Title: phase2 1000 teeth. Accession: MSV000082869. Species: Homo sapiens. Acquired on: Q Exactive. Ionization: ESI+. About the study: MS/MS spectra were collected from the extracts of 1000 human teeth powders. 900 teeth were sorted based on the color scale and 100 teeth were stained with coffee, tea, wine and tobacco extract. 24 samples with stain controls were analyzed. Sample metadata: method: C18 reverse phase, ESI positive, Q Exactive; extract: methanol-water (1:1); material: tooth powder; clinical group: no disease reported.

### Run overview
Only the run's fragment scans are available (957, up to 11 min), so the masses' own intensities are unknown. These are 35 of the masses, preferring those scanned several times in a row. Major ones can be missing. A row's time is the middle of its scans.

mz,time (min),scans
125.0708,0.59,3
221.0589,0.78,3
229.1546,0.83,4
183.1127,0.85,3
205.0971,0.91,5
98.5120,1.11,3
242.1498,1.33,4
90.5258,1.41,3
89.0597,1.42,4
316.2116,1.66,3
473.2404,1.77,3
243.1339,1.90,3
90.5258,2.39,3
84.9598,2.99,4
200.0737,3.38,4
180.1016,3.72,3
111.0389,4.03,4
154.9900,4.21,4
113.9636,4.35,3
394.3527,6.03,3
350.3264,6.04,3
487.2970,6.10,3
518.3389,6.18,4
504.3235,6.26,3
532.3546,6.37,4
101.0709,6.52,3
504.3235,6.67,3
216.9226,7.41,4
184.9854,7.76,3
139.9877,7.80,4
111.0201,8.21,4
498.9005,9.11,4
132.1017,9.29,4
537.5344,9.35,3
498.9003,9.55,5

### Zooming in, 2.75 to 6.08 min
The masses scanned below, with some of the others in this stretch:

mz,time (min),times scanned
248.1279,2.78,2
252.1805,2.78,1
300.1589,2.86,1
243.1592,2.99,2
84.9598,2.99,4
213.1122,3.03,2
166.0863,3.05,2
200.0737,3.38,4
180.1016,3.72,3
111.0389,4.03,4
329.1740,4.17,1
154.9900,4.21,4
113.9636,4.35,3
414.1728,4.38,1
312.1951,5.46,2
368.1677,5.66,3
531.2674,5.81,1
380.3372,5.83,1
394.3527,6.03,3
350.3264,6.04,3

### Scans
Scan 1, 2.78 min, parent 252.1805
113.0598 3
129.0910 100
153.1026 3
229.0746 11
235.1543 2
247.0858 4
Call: C11H26NO5+; most likely C11H22O5 as [M+NH4]+. No structure assigned.
Peak assignments:
- m/z 129.0910 C7H13O2+
Chance of each structure for C11H22O5 [M+NH4]+:
- 2-[2-(2-hydroxyethoxy)ethoxy]ethyl 2-methylbutanoate, CCC(C)C(=O)OCCOCCOCCO (0.21)
- CC(C)CC(=O)OCCOCCOCCO (in silico) (0.08)
- 2-[2-(2-hydroxyethoxy)ethoxy]ethyl pentanoate, CCCCC(=O)OCCOCCOCCO (0.07)
- none of these (0.64)

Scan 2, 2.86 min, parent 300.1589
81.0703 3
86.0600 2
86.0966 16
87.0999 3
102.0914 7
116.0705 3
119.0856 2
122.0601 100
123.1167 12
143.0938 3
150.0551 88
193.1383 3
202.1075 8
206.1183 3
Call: Ion formula C18H22NO3+; adduct and structure open.
Peak assignments:
- m/z 86.0966 C5H12N+
- m/z 102.0914 C5H12NO+
- m/z 122.0601 C7H8NO+
- m/z 123.1167 C9H15+
- m/z 150.0551 C8H8NO2+

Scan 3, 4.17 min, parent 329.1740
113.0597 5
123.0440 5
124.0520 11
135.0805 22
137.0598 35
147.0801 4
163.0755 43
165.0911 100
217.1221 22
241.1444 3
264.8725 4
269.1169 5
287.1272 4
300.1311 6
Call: Ion formula C20H25O4+; adduct and structure open.
Peak assignments:
- m/z 113.0597 C6H9O2+
- m/z 123.0440 C7H7O2+
- m/z 124.0520 C7H8O2+•
- m/z 135.0805 C9H11O+
- m/z 137.0598 C8H9O2+
- m/z 163.0755 C10H11O2+
- m/z 165.0911 C10H13O2+
- m/z 217.1221 C14H17O2+
- m/z 269.1169 C17H17O3+ loss of C3H8O
- m/z 287.1272 C17H19O4+ loss of C3H6

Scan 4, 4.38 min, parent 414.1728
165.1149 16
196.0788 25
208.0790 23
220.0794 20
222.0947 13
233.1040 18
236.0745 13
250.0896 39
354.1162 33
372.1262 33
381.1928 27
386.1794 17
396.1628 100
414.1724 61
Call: C23H28NO4S+; most likely C23H27NO4S as [M+H]+. No structure assigned.
Peak assignments:
- m/z 165.1149 C10H15NO+•
- m/z 196.0788 C10H14NOS+
- m/z 208.0790 C11H14NOS+
- m/z 220.0794 C12H14NOS+
- m/z 222.0947 C12H16NOS+
- m/z 233.1040 C13H15NO3+•
- m/z 236.0745 C12H14NO2S+
- m/z 250.0896 C13H16NO2S+
- m/z 354.1162 C20H20NO3S+ loss of C3H8O
- m/z 372.1262 C20H22NO4S+ loss of C3H6
- m/z 381.1928 C23H27NO4+•
- m/z 386.1794 C22H28NO3S+ loss of CO
- m/z 396.1628 C23H26NO3S+ loss of H2O
- m/z 414.1724 C23H28NO4S+ precursor

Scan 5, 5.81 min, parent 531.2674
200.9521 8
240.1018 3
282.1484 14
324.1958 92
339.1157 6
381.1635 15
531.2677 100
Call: Ion formula probably C24H45NaO9P+. This ion alone may not settle the call.

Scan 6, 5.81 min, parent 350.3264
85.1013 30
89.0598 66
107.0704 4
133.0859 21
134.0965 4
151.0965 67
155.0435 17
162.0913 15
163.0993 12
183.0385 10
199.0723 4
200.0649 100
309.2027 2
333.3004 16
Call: Ion formula C19H44NO4+; adduct and structure open. Class: Organooxygen compounds.
Peak assignments:
- m/z 85.1013 C6H13+
- m/z 107.0704 C4H11O3+
- m/z 151.0965 C6H15O4+
- m/z 333.3004 C19H41O4+ loss of NH3

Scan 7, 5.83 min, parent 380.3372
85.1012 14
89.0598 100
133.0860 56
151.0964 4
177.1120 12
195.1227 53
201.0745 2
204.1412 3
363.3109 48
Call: Likely 3,6,9,12-Tetraoxatetracosan-1-ol, CCCCCCCCCCCCOCCOCCOCCOCCO or a close isomer (C20H42O5, [M+NH4]+). Class: Organooxygen compounds.
Peak assignments:
- m/z 85.1012 C6H13+
- m/z 151.0964 C6H15O4+
- m/z 195.1227 C8H19O5+
- m/z 363.3109 C20H43O5+ loss of NH3

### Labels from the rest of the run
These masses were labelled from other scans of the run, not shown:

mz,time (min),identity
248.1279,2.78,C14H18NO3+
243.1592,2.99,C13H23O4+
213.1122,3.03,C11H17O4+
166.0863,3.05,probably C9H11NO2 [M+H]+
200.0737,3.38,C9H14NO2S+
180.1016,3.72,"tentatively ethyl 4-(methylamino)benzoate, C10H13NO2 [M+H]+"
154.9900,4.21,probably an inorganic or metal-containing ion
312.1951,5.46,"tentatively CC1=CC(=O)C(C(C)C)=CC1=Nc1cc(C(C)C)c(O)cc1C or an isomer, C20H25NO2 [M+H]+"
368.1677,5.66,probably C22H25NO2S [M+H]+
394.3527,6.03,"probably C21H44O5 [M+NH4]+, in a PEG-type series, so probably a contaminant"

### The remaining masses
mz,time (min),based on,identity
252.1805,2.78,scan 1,probably C11H22O5 [M+NH4]+
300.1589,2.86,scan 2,C18H22NO3+
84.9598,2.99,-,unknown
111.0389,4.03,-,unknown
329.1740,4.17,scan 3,C20H25O4+
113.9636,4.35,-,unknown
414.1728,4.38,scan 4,probably C23H27NO4S [M+H]+
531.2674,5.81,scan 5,tentatively C24H45NaO9P+
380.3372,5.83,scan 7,"likely 3,6,9,12-Tetraoxatetracosan-1-ol or an isomer, C20H42O5 [M+NH4]+, usually a lab contaminant"
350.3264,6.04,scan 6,"C19H44NO4+, in a PEG-type series, so probably a contaminant"